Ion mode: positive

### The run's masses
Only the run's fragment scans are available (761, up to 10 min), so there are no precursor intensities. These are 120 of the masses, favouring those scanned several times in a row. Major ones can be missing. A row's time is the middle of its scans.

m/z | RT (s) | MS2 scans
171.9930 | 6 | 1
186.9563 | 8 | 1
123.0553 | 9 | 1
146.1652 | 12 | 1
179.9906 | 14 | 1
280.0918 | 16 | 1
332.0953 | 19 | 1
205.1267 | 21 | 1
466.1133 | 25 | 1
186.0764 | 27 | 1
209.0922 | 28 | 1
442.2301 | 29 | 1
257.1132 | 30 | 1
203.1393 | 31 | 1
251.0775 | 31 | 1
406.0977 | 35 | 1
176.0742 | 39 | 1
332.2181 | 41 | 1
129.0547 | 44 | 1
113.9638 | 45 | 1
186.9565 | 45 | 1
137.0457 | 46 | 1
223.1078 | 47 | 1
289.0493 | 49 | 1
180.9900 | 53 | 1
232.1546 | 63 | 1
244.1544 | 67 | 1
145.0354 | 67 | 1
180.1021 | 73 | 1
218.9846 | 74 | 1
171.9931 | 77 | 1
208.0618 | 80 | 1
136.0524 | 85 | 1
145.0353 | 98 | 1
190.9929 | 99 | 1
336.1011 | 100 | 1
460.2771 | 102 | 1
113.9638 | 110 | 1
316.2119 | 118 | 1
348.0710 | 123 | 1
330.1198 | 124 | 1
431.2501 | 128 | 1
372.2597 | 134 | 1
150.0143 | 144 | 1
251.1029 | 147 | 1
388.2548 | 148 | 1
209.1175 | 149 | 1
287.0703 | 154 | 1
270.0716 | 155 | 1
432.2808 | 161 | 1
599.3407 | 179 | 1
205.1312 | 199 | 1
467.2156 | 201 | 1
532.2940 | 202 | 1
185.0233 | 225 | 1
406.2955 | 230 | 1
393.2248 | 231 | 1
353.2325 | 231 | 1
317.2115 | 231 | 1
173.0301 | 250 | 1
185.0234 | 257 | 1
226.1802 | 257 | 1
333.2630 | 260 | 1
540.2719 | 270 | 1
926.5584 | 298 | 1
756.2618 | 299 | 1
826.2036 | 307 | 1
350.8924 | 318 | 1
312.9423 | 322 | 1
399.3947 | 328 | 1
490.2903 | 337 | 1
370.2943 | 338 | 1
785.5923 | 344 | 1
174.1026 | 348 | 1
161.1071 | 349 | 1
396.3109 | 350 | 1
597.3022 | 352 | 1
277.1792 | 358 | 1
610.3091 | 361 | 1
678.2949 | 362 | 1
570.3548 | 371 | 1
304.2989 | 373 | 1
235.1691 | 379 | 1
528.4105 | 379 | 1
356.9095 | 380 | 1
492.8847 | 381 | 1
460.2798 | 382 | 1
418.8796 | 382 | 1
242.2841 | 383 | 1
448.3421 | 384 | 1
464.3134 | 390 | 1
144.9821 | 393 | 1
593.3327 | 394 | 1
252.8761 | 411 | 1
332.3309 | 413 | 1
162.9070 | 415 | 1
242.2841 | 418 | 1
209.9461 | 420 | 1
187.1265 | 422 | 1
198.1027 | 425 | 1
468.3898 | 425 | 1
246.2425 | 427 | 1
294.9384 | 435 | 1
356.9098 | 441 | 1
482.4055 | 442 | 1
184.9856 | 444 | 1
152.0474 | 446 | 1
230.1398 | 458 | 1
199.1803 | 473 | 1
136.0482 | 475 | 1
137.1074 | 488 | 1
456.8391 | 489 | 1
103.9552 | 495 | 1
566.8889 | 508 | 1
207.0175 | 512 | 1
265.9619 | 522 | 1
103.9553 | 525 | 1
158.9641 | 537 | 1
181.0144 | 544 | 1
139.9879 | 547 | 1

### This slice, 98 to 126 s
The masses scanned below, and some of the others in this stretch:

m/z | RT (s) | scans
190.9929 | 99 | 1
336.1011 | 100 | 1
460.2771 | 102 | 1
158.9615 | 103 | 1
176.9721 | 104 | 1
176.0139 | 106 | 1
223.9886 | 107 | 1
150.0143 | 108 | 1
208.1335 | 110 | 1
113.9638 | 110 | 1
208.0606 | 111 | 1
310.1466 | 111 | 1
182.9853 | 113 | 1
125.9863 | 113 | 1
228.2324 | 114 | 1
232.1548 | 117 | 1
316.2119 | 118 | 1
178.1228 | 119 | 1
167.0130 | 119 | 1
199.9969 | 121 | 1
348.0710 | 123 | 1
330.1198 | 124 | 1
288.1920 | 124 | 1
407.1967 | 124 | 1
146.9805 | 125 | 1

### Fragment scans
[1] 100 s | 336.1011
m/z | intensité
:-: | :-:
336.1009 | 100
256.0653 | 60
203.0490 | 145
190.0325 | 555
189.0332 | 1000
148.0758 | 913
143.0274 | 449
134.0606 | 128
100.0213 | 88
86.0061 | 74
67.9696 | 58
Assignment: Ion C15H18N3O4S+, likely [M+H]+ of C15H17N3O4S; structure open. (p = 0.97).
Possible structures for C15H17N3O4S [M+H]+ (probability): O=C(O)CNC(=O)C1CSC(Cc2c[nH]c3ccc(O)cc23)N1 (in silico): 22%; not listed: 78%
Fragment ions: 86.0061 = C3H4NS+; 100.0213 = C4H6NS+; 134.0606 = C8H8NO+; 143.0274 = C5H7N2OS+; 148.0758 = C9H10NO+; 190.0325 = C10H8NOS+; 203.0490 = C7H11N2O3S+; 336.1009 = C15H18N3O4S+ (precursor)

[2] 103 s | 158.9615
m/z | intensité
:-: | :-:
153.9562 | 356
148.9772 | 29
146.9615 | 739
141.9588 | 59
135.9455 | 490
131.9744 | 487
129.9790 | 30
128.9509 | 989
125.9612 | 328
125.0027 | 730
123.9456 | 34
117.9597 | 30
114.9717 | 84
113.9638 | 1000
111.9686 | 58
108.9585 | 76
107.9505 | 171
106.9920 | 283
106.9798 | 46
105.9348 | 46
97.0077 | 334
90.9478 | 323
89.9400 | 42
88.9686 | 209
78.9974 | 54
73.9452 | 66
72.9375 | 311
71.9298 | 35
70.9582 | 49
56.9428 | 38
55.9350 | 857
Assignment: Likely salt cluster ion. (p = 0.80)

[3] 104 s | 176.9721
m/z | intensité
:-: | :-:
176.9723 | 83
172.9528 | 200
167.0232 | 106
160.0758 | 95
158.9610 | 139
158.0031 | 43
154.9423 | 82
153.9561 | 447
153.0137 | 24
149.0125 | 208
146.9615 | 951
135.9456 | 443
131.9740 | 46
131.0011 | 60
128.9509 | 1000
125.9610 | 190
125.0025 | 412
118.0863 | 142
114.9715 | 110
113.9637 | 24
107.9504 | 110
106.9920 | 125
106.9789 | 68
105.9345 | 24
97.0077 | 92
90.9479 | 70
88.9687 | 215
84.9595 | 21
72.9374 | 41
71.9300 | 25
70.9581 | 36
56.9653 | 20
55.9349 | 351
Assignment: Likely inorganic or metal-containing ion. (p = 0.80)

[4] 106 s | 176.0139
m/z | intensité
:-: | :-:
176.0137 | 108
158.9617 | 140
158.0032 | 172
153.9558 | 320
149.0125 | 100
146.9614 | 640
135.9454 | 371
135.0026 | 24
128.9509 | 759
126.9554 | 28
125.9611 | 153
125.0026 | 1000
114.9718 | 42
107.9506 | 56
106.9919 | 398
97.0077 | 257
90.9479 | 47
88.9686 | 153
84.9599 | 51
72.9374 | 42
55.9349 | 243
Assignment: Probably not a sample metabolite as such: iron adduct ion, FeC5H12O3+. This scan alone may not settle the call. (p = 0.90)

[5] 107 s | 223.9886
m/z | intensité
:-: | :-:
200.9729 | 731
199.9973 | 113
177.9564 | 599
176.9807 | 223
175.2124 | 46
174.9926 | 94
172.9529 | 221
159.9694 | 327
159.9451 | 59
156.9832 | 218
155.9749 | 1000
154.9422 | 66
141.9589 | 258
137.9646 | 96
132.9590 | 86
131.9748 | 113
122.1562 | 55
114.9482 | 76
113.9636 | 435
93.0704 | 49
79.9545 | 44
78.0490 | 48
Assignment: Likely inorganic or metal-containing ion. (p = 0.80)

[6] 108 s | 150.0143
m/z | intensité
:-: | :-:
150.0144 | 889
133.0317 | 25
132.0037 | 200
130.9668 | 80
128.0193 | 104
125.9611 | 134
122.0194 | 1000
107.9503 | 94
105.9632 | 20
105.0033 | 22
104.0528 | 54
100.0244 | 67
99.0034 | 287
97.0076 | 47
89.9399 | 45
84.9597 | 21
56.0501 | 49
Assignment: Precursor loses H2O to 132.0037, CO to 122.0194.

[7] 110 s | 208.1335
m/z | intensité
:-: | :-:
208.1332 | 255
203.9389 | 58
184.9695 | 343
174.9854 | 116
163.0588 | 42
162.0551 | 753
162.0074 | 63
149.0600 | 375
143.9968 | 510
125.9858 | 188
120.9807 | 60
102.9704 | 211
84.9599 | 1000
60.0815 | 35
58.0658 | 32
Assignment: Tentative composition C12H18NO2+. Much of the strong signal is not assigned to this ion.

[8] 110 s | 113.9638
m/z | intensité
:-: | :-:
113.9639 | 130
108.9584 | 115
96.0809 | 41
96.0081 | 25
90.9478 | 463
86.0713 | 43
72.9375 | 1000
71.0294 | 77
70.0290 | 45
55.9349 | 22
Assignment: Probably not a sample metabolite as such: iron adduct ion, FeC2H4NO+. (p = 0.97)

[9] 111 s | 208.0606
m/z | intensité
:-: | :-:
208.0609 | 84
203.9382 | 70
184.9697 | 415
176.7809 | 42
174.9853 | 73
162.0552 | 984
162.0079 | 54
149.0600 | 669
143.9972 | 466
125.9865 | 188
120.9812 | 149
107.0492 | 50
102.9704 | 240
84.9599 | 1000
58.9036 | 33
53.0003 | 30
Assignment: Probably not a sample metabolite as such: calcium adduct ion, CaC4H14N3O4+. (p = 0.60)

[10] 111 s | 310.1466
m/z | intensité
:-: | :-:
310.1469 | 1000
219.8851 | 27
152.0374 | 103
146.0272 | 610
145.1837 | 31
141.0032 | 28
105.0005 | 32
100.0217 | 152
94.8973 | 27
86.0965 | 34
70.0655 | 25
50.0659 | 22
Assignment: Ion C16H24NO3S+, likely [M+H]+ of C16H23NO3S; structure open. This scan alone may not settle the call. (p = 0.76).
Fragment ions: 70.0655 = C4H8N+; 86.0965 = C5H12N+; 100.0217 = C4H6NS+; 105.0005 = C3H5O2S+; 146.0272 = C5H8NO2S+; 152.0374 = C4H10NO3S+; 310.1469 = C16H24NO3S+ (precursor)

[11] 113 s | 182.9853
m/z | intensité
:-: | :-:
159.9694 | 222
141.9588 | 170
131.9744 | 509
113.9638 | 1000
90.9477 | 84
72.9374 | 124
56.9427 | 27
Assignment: Likely inorganic or metal-containing ion. (p = 0.80)

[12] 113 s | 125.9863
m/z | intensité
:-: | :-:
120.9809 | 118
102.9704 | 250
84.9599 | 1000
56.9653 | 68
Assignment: Probably not a sample metabolite as such: calcium adduct ion, CaC3H4NO2+. (p = 0.65)

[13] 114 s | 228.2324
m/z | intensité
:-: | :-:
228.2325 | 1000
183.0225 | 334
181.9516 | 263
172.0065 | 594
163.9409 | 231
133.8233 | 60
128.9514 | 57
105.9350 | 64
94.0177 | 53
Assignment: Likely inorganic or metal-containing ion. This scan alone may not settle the call. (p = 0.78)

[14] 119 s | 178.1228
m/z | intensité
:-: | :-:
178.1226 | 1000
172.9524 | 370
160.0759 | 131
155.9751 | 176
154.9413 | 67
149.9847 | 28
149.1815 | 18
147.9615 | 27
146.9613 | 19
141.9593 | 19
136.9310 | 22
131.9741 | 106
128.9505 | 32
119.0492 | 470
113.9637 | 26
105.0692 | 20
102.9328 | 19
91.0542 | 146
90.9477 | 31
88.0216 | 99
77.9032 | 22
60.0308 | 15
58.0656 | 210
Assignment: Composition C11H16NO+; not identified further.

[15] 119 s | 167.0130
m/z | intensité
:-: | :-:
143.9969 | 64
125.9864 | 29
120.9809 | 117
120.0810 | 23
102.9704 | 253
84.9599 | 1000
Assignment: Likely inorganic or metal-containing ion. (p = 0.80)

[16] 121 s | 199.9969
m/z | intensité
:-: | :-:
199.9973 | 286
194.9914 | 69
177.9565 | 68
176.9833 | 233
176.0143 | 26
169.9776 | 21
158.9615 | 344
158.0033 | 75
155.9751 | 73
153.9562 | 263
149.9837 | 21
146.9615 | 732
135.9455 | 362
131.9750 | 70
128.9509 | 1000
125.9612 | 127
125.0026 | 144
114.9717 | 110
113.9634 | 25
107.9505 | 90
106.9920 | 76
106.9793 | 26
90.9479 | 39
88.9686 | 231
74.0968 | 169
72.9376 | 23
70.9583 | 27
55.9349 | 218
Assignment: Likely inorganic or metal-containing ion. (p = 0.80)

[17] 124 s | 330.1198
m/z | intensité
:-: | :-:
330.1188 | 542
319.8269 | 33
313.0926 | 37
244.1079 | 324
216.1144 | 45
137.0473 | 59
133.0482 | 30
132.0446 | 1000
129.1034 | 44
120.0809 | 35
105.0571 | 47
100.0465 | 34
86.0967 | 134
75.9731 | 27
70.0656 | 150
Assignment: Best formula C15H15N5O4 as [M+H]+; not identified further.
Fragment ions: 70.0656 = C4H8N+; 132.0446 = C8H6NO+; 244.1079 = C13H14N3O2+ (loss of C2H2N2O2); 330.1188 = C15H16N5O4+ (precursor)

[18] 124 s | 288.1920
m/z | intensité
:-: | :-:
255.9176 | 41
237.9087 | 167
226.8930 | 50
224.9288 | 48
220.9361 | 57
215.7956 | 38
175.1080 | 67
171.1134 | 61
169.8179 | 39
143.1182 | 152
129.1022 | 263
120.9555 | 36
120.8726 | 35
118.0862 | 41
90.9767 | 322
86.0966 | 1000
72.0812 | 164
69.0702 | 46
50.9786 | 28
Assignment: [M+H]+ of C13H25N3O4; a weak lead is Ile-Gly-Val, CCC(C)C(N)C(=O)NCC(=O)NC(C(=O)O)C(C)C or something close to it. (p = 0.53).
Fragment ions: 69.0702 = C5H9+; 72.0812 = C4H10N+; 86.0966 = C5H12N+; 118.0862 = C5H12NO2+; 129.1022 = C6H13N2O+; 143.1182 = C7H15N2O+; 171.1134 = C8H15N2O2+; 175.1080 = C7H15N2O3+

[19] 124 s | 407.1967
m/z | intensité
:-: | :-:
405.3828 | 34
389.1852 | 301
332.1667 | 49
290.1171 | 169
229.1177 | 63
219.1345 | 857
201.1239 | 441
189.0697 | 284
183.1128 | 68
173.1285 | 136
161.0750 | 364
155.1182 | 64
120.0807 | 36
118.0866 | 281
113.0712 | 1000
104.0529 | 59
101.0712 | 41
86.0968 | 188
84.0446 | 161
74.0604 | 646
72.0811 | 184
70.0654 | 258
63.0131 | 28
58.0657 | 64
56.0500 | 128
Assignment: Ion C16H31N4O6S+, likely [M+H]+ of C16H30N4O6S; structure open. (p = 0.99).
Possible structures for C16H30N4O6S [M+H]+ (probability): CSCCC(NC(=O)CN)C(=O)NC(C(=O)NC(C(=O)O)C(C)C)C(C)O (in silico): 20%; not listed: 80%
Fragment ions: 56.0500 = C3H6N+; 58.0657 = C3H8N+; 70.0654 = C4H8N+; 72.0811 = C4H10N+; 74.0604 = C3H8NO+; 84.0446 = C4H6NO+; 86.0968 = C5H12N+; 101.0712 = C4H9N2O+; 104.0529 = C4H10NS+; 113.0712 = C5H9N2O+; 118.0866 = C5H12NO2+; 155.1182 = C8H15N2O+; 161.0750 = C6H13N2OS+; 173.1285 = C8H17N2O2+; 183.1128 = C9H15N2O2+; 201.1239 = C9H17N2O3+; 219.1345 = C9H19N2O4+; 229.1177 = C10H17N2O4+; 290.1171 = C11H20N3O4S+; 389.1852 = C16H29N4O5S+ (loss of H2O)

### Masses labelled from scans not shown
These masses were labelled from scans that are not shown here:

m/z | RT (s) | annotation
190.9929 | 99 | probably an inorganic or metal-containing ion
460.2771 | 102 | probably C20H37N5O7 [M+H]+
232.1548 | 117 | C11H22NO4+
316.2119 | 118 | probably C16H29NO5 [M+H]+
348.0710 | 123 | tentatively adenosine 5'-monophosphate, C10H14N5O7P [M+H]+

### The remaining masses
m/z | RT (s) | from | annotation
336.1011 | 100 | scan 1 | probably C15H17N3O4S [M+H]+
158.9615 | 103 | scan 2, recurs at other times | probably a salt cluster ion (perhaps background, or a peak's tail)
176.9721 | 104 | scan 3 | probably an inorganic or metal-containing ion
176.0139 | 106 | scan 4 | probably an iron adduct ion
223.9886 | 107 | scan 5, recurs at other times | probably an inorganic or metal-containing ion (perhaps background, or a peak's tail)
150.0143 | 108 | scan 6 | not assigned
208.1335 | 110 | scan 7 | tentatively C12H18NO2+ (the spectrum may be mixed)
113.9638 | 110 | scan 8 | probably an iron adduct ion
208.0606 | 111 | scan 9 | probably a calcium adduct ion
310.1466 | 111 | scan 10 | probably C16H23NO3S [M+H]+
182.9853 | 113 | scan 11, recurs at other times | probably an inorganic or metal-containing ion (perhaps background, or a peak's tail)
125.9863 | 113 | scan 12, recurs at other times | probably a calcium adduct ion (perhaps background, or a peak's tail)
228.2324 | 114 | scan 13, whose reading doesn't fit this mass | not assigned
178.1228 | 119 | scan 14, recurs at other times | probably C11H16NO+ (perhaps background, or a peak's tail)
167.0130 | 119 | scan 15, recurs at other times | probably an inorganic or metal-containing ion (perhaps background, or a peak's tail)
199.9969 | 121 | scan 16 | probably an inorganic or metal-containing ion
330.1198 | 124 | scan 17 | probably C15H15N5O4 [M+H]+
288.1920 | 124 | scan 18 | tentatively Ile-Gly-Val or an isomer, C13H25N3O4 [M+H]+
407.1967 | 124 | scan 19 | probably C16H30N4O6S [M+H]+
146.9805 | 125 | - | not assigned